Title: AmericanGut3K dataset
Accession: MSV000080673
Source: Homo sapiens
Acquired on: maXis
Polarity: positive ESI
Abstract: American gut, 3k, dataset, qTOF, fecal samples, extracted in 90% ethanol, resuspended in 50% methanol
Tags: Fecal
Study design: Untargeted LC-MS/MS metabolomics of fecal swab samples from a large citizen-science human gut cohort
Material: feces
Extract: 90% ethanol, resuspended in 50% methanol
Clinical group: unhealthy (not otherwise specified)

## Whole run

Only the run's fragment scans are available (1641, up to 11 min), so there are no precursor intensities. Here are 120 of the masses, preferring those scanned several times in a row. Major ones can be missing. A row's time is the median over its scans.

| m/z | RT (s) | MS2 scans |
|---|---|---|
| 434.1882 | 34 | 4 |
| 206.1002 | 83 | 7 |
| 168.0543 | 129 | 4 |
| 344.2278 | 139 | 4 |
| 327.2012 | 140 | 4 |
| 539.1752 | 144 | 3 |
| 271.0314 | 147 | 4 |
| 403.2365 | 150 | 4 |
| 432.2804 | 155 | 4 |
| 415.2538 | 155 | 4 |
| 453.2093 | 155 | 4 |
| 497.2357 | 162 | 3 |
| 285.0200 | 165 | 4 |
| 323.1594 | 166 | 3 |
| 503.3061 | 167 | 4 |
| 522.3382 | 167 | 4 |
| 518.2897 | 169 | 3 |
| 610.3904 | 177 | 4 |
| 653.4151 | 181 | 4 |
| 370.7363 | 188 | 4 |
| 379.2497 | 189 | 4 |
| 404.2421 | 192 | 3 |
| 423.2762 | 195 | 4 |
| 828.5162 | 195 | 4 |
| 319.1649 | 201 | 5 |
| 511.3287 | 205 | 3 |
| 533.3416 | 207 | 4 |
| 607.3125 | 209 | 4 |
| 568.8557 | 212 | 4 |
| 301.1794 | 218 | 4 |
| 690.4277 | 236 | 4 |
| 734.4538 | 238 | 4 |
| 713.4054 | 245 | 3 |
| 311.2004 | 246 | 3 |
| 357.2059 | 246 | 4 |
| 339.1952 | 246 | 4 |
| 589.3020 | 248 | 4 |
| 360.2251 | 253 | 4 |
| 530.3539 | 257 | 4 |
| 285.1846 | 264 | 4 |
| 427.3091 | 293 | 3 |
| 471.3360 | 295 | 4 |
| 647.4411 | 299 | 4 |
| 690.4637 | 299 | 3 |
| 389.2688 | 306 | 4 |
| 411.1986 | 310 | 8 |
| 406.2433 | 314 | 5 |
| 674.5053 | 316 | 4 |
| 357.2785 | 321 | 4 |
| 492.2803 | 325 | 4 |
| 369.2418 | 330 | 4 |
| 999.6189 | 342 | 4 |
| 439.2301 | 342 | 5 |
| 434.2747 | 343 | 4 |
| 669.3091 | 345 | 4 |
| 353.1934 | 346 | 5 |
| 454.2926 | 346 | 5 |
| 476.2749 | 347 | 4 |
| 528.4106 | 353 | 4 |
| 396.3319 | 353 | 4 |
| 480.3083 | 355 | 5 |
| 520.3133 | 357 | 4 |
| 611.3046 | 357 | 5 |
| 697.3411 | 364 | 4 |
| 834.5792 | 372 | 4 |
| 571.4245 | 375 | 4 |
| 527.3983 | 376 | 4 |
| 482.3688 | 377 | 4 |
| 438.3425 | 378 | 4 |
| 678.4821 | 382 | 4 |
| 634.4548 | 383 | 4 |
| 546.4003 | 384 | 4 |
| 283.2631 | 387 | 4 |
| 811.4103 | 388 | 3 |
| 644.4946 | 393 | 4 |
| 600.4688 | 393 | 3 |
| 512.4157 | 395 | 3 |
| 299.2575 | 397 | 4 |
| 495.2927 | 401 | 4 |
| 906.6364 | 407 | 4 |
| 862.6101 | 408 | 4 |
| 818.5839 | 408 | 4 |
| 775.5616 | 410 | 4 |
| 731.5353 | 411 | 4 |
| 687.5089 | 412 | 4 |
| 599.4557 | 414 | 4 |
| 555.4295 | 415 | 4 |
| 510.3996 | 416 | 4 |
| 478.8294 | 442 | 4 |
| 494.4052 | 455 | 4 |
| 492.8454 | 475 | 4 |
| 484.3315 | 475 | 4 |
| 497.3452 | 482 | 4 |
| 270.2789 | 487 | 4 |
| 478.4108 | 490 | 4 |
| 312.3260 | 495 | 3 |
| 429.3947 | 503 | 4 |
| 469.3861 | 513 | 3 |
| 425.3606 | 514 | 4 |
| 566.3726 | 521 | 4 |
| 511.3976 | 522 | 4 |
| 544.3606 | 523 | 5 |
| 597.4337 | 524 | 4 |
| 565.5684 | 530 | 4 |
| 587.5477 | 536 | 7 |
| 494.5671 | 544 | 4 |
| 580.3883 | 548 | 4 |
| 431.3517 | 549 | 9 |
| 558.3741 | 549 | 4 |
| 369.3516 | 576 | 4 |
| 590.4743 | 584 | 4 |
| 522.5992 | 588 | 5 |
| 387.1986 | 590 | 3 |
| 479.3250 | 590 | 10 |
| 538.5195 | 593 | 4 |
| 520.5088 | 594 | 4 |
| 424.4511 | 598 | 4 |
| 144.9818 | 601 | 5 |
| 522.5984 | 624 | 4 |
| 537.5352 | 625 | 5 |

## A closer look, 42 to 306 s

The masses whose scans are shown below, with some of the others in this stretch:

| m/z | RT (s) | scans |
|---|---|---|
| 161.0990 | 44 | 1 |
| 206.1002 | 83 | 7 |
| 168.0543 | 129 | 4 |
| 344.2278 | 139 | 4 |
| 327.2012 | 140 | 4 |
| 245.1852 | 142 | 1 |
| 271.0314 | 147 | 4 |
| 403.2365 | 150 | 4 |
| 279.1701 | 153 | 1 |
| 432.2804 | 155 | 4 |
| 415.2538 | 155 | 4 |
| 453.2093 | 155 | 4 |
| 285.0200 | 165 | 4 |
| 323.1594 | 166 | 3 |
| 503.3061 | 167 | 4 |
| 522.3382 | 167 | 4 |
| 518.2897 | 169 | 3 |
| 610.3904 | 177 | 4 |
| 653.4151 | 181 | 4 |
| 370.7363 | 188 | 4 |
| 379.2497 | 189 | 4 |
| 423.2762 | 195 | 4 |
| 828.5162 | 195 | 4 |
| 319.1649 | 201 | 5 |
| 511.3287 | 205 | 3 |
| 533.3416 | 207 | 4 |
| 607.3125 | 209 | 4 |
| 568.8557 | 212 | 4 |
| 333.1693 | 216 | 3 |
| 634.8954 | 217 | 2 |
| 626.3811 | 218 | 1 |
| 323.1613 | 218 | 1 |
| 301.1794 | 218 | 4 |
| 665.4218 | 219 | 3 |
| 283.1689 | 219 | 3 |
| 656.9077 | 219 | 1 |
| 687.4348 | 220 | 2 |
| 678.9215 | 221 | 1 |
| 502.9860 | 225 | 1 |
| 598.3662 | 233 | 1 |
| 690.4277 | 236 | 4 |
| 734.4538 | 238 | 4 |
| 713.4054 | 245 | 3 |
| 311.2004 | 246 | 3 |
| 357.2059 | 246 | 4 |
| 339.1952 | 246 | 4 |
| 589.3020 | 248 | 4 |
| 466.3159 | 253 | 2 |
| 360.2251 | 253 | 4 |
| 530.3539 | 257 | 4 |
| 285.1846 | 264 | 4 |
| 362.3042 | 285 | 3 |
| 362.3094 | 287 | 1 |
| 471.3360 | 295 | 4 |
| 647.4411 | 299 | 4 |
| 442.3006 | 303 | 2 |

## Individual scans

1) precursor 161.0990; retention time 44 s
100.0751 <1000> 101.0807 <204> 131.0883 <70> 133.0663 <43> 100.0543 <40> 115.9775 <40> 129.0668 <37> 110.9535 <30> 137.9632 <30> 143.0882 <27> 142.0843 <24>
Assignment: C8H17OS+; most likely C8H16OS as [M+H]+. No structure assigned. Much of the strong signal is not assigned to this ion.

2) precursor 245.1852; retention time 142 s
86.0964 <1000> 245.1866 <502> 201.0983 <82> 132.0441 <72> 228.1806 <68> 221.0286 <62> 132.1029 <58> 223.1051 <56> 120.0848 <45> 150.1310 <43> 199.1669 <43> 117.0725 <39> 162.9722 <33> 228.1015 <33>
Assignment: C12H25N2O3+; most likely C12H24N2O3 as [M+H]+. No structure assigned. (p = 0.91). Likely class: Carboxylic acids and derivatives.
Chance of each structure for C12H24N2O3 [M+H]+:
Leucylleucine, CC(C)CC(N)C(=O)NC(CC(C)C)C(=O)O (0.34)
H-Leu-Ile-OH, CCC(C)C(NC(=O)C(N)CC(C)C)C(=O)O (0.09)
2-(2-aminohexanoylamino)-4-methylpentanoic acid, CCCCC(N)C(=O)NC(CC(C)C)C(=O)O (0.05)
H-Ile-Leu-OH, CCC(C)C(N)C(=O)NC(CC(C)C)C(=O)O (0.03)
none of these (0.49)
Peak formulas, by exact mass:
245.1866 precursor
86.0964 C5H12N+ (loss of C7H13NO3)

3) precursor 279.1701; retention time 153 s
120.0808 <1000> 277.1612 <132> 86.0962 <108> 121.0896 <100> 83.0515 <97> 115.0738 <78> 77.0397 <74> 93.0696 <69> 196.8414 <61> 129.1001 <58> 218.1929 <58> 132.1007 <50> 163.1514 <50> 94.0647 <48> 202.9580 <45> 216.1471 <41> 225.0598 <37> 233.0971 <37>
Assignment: C15H23N2O3+; most likely C15H22N2O3 as [M+H]+. No structure assigned. (p = 0.98). Likely class: Carboxylic acids and derivatives.
Peak formulas, by exact mass:
132.1007 C6H14NO2+ (loss of C9H9NO)
120.0808 C8H10N+ (loss of C7H13NO3)
94.0647 C6H8N+ (loss of C9H15NO3)
93.0696 C7H9+ (loss of C8H14N2O3)
86.0962 C5H12N+ (loss of C10H11NO3)

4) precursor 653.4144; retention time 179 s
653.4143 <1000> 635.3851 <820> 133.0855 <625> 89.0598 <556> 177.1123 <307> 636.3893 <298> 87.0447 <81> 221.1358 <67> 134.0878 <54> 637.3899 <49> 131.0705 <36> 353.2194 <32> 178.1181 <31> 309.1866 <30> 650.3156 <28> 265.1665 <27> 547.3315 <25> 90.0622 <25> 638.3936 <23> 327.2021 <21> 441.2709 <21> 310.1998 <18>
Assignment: The ion is best explained as C33H62N2NaO7S+.
Peak formulas, by exact mass:
653.4143 precursor
131.0705 C6H11O3+
87.0447 C4H7O2+

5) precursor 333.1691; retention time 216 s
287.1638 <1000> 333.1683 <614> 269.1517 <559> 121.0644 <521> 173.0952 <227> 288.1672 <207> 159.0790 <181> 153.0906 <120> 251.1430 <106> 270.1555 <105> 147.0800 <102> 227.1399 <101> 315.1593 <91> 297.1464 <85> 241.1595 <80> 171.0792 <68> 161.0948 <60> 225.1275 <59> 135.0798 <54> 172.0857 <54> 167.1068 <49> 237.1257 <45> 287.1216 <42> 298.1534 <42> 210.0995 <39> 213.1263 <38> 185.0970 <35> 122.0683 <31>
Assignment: Ion formula C19H25O5+; adduct and structure open. (p = 1.00).
Peak formulas, by exact mass:
333.1683 precursor
315.1593 C19H23O4+ (loss of H2O)
297.1464 C19H21O3+ (loss of 2 H2O)
287.1638 C18H23O3+ (loss of CH2O2)
269.1517 C18H21O2+ (loss of CH2O2 + H2O)
251.1430 C18H19O+
241.1595 C17H21O+ (loss of C2H4O4)
237.1257 C17H17O+
225.1275 C16H17O+ (loss of C3H8O4)
173.0952 C12H13O+ (loss of C7H12O4)
171.0792 C12H11O+ (loss of C7H14O4)
167.1068 C10H15O2+ (loss of C9H10O3)
161.0948 C11H13O+ (loss of C8H12O4)
153.0906 C9H13O2+ (loss of C10H12O3)
147.0800 C10H11O+ (loss of C9H14O4)
135.0798 C9H11O+ (loss of C10H14O4)
121.0644 C8H9O+

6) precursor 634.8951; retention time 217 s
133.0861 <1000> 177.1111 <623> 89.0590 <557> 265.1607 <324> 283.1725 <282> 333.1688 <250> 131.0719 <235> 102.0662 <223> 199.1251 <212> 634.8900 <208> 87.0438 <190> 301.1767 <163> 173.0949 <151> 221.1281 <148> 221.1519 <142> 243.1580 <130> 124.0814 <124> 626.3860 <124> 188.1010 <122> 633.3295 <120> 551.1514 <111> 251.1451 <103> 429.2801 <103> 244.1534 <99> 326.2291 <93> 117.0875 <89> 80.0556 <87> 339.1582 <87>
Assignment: Low-mass fragments fit 89.0590 C4H9O2+, 87.0438 C4H7O2+. Commonly read as 89.0590 (polyethylene glycol unit), though other structures fit.

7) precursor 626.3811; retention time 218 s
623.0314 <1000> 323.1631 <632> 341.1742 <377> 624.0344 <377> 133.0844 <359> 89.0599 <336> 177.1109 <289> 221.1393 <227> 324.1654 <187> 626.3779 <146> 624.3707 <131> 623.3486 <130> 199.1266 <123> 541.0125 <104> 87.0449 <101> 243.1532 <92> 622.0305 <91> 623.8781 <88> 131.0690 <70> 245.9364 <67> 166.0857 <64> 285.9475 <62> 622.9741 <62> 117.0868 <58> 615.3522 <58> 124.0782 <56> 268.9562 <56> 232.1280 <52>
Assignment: Low-mass fragments fit 89.0599 C4H9O2+, 87.0449 C4H7O2+. Commonly read as 89.0599 (polyethylene glycol unit), though other structures fit.

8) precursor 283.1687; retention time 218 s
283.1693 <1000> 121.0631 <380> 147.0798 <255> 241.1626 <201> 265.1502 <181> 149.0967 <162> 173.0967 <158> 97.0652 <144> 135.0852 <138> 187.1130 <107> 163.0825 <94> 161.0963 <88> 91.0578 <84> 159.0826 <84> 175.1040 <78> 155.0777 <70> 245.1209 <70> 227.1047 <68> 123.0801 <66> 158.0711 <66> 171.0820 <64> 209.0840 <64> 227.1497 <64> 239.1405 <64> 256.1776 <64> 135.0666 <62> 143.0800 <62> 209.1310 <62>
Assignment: Ion formula C19H23O2+; adduct and structure open.

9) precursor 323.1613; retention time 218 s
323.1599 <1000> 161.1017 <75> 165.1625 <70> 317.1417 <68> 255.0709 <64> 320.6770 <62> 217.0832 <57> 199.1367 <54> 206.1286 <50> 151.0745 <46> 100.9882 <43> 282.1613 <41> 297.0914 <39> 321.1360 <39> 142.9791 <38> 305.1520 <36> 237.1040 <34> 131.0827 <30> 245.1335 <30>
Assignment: Ion formula C19H24NaO3+; adduct and structure open. This ion alone may not settle the call.

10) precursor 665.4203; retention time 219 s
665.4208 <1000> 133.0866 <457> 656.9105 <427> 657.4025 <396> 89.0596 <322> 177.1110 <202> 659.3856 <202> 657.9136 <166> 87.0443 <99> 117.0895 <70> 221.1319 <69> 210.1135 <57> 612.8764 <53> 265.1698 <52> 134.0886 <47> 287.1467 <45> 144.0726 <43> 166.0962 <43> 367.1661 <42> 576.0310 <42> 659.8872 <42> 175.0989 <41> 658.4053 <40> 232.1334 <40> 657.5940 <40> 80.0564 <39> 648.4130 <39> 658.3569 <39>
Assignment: Tentative composition C32H66KO11+. This scan alone may not settle the call.

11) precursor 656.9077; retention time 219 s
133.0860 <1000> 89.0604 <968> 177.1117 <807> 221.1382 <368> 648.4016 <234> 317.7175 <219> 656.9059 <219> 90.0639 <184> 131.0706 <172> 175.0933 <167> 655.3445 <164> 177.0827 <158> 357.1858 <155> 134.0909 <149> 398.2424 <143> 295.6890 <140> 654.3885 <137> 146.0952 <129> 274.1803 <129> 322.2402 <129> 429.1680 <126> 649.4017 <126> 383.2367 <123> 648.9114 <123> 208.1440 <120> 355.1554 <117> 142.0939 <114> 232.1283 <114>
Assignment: Low-mass fragments fit 131.0706 C6H11O3+, 89.0604 C4H9O2+. Commonly read as 89.0604 (polyethylene glycol unit), though other structures fit.

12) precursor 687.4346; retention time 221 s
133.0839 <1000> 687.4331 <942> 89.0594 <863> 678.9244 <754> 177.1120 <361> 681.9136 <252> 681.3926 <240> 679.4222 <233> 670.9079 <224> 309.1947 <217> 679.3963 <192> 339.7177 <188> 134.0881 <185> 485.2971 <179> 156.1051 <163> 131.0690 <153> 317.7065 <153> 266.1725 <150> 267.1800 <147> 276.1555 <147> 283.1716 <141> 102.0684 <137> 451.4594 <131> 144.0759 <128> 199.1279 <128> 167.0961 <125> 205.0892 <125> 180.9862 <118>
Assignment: Low-mass fragments fit 144.0759 C5H10N3O2+, 89.0594 C4H9O2+. Commonly read as 89.0594 (polyethylene glycol unit), though other structures fit.

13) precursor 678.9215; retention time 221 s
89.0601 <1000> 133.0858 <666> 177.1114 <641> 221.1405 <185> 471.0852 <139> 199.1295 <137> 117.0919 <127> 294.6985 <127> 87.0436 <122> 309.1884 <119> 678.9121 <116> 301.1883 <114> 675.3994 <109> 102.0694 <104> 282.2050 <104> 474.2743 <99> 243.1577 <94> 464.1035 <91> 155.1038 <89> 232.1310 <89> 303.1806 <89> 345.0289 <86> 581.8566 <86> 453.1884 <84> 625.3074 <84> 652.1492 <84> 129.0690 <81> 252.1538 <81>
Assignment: Low-mass fragments fit 129.0690 C10H9+, 89.0601 C4H9O2+, 87.0436 C4H7O2+. Commonly read as 89.0601 (polyethylene glycol unit), though other structures fit.

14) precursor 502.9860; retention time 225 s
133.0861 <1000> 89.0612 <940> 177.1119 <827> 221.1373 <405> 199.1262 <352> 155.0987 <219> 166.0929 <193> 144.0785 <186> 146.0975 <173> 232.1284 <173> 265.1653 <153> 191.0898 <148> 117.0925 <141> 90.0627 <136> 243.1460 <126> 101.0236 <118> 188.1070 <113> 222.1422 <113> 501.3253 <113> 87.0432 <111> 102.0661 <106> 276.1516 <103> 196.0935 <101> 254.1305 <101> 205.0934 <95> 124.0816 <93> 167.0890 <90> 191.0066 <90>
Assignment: Low-mass fragments fit 101.0236 C4H5O3+, 87.0432 C4H7O2+.

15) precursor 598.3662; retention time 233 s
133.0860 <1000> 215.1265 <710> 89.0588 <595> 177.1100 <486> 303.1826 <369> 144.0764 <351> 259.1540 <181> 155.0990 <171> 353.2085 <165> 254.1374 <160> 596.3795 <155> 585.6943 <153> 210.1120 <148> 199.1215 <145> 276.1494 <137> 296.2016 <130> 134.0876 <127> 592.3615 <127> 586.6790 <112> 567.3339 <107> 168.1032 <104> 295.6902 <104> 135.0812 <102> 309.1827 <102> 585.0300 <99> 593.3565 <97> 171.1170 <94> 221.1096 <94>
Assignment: Low-mass fragments fit 171.1170 C13H15+, 89.0588 C4H9O2+. Commonly read as 89.0588 (polyethylene glycol unit), though other structures fit.

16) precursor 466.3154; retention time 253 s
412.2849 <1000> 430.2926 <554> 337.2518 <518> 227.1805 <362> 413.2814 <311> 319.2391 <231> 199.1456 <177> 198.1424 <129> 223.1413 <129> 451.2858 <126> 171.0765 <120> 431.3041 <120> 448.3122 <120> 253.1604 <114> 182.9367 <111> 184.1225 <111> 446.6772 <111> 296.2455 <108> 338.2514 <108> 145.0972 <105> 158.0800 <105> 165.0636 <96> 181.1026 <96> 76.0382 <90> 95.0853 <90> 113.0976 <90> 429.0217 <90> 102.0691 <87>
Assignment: Ion formula C26H44NO6+; adduct and structure open. (p = 1.00). Likely class: Steroids and steroid derivatives.
Peak formulas, by exact mass:
431.3041 C26H41NO4+•
430.2926 C26H40NO4+ (loss of 2 H2O)
412.2849 C26H38NO3+ (loss of 3 H2O)
338.2514 C16H36NO6+ (loss of C10H8)
337.2518 C24H33O+
158.0800 C7H12NO3+
95.0853 C7H11+

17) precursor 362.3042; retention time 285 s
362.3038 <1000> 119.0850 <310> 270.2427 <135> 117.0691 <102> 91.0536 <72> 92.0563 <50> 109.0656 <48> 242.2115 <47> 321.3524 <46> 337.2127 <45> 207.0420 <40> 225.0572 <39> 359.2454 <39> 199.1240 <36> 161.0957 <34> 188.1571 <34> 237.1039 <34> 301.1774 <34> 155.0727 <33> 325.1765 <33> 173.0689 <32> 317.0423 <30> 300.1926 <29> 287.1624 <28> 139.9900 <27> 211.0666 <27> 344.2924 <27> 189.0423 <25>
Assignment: Tentative composition C23H40NO2+. (p = 0.89).
Peak formulas, by exact mass:
362.3038 precursor
344.2924 C23H38NO+ (loss of H2O)
270.2427 C16H32NO2+ (loss of C7H8)
242.2115 C14H28NO2+ (loss of C9H12)
161.0957 C11H13O+
119.0850 C9H11+
117.0691 C9H9+
109.0656 C7H9O+
91.0536 C7H7+

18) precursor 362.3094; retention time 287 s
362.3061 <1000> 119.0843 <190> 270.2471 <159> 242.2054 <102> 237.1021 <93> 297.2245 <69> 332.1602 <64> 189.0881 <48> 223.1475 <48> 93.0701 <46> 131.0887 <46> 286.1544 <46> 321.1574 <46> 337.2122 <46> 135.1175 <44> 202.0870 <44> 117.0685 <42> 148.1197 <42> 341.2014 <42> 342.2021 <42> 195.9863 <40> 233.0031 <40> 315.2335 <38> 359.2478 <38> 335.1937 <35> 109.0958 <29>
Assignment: Low-mass fragments fit 135.1175 C10H15+, 93.0701 C7H9+.

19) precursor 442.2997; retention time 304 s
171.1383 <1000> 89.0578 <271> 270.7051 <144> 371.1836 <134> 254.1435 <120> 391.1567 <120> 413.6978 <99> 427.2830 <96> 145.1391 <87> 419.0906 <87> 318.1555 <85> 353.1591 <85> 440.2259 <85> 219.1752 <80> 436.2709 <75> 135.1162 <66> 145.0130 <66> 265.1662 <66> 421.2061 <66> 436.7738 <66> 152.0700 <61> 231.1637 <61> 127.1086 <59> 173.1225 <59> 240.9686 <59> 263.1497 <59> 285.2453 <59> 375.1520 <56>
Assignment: C20H44NO9+; most likely C20H40O9 as [M+NH4]+. No structure assigned. This scan alone may not settle the call. (p = 0.78).
Peak formulas, by exact mass:
219.1752 C15H23O+
171.1383 C10H19O2+
152.0700 C8H10NO2+
145.0130 C5H5O5+
135.1162 C10H15+

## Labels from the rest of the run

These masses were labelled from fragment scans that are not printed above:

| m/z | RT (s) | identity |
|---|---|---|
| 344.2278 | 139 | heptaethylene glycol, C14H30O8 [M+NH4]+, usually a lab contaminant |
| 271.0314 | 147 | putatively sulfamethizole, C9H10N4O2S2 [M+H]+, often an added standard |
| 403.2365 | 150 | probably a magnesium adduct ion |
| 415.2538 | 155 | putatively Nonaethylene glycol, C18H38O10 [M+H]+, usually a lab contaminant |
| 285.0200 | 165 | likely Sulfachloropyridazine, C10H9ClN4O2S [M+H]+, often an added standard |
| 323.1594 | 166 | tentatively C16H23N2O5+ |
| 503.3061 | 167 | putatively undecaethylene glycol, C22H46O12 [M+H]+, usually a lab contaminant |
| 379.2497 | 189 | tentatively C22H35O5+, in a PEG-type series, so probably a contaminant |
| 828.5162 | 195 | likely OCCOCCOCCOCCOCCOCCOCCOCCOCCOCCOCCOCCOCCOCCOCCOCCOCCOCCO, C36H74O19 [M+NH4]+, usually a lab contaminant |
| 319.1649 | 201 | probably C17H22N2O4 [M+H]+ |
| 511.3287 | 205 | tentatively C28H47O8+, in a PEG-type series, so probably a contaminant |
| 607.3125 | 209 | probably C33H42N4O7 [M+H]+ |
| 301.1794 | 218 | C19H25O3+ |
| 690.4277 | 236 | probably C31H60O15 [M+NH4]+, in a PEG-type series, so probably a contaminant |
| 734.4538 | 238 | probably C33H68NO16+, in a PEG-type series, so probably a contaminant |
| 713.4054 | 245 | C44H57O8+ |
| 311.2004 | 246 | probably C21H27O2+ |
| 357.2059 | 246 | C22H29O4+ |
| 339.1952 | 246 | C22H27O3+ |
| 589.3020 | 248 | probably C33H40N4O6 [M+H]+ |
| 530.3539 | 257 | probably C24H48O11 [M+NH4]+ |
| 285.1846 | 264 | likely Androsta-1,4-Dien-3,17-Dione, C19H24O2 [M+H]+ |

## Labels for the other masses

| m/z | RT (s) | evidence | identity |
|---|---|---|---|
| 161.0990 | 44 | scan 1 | probably C8H16OS [M+H]+ (the spectrum may be mixed) |
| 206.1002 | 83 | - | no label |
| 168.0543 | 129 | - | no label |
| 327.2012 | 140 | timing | probably [M+H]+ of the molecule that gives 344.2278 (heptaethylene glycol), usually a lab contaminant |
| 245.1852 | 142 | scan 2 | probably C12H24N2O3 [M+H]+ |
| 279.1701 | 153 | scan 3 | probably C15H22N2O3 [M+H]+ |
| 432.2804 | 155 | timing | probably [M+NH4]+ of the molecule that gives 415.2538 (putatively Nonaethylene glycol), usually a lab contaminant |
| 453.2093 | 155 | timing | probably [M+K]+ of the molecule that gives 415.2538 (putatively Nonaethylene glycol), usually a lab contaminant |
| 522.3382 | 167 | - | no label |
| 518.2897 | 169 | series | probably a PEG-type polymer or detergent, one of a series 44.026 Da apart in neutral mass |
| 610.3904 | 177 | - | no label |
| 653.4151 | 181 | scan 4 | C33H62N2NaO7S+ |
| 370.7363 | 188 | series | probably a PEG-type polymer or detergent, one of a series 44.026 Da apart in neutral mass |
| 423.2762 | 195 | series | probably a PEG-type polymer or detergent, one of a series 44.026 Da apart in neutral mass |
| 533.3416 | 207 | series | probably a PEG-type polymer or detergent, one of a series 44.026 Da apart in neutral mass |
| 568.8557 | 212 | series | probably a PEG-type polymer or detergent, one of a series 44.026 Da apart in neutral mass |
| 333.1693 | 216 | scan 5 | C19H25O5+ |
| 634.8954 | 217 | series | probably a PEG-type polymer or detergent, one of a series 44.026 Da apart in neutral mass |
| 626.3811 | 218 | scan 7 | no label |
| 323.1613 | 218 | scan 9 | probably C19H24NaO3+ |
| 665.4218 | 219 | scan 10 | tentatively C32H66KO11+, in a PEG-type series, so probably a contaminant |
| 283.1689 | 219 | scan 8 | probably C19H23O2+ |
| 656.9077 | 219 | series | probably a PEG-type polymer or detergent, one of a series 44.026 Da apart in neutral mass |
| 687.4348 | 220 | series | probably a PEG-type polymer or detergent, one of a series 44.026 Da apart in neutral mass |
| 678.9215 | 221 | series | probably a PEG-type polymer or detergent, one of a series 44.026 Da apart in neutral mass |
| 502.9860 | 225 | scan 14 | no label |
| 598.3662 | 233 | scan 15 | no label |
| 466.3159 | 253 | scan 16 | C26H44NO6+ |
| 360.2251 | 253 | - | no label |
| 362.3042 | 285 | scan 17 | tentatively C23H40NO2+ |
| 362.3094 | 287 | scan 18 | no label |
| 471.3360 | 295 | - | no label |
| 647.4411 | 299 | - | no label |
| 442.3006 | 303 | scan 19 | probably C20H40O9 [M+NH4]+ |

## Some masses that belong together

- At 139 s, 2 masses probably come from one molecule, heptaethylene glycol (C14H30O8), usually a lab contaminant: 344.2278 [M+NH4]+ and 327.2012 [M+H]+.
- At 155 s, 3 masses probably come from one molecule, putatively Nonaethylene glycol (C18H38O10), usually a lab contaminant: 415.2538 [M+H]+, 432.2804 [M+NH4]+ and 453.2093 [M+K]+.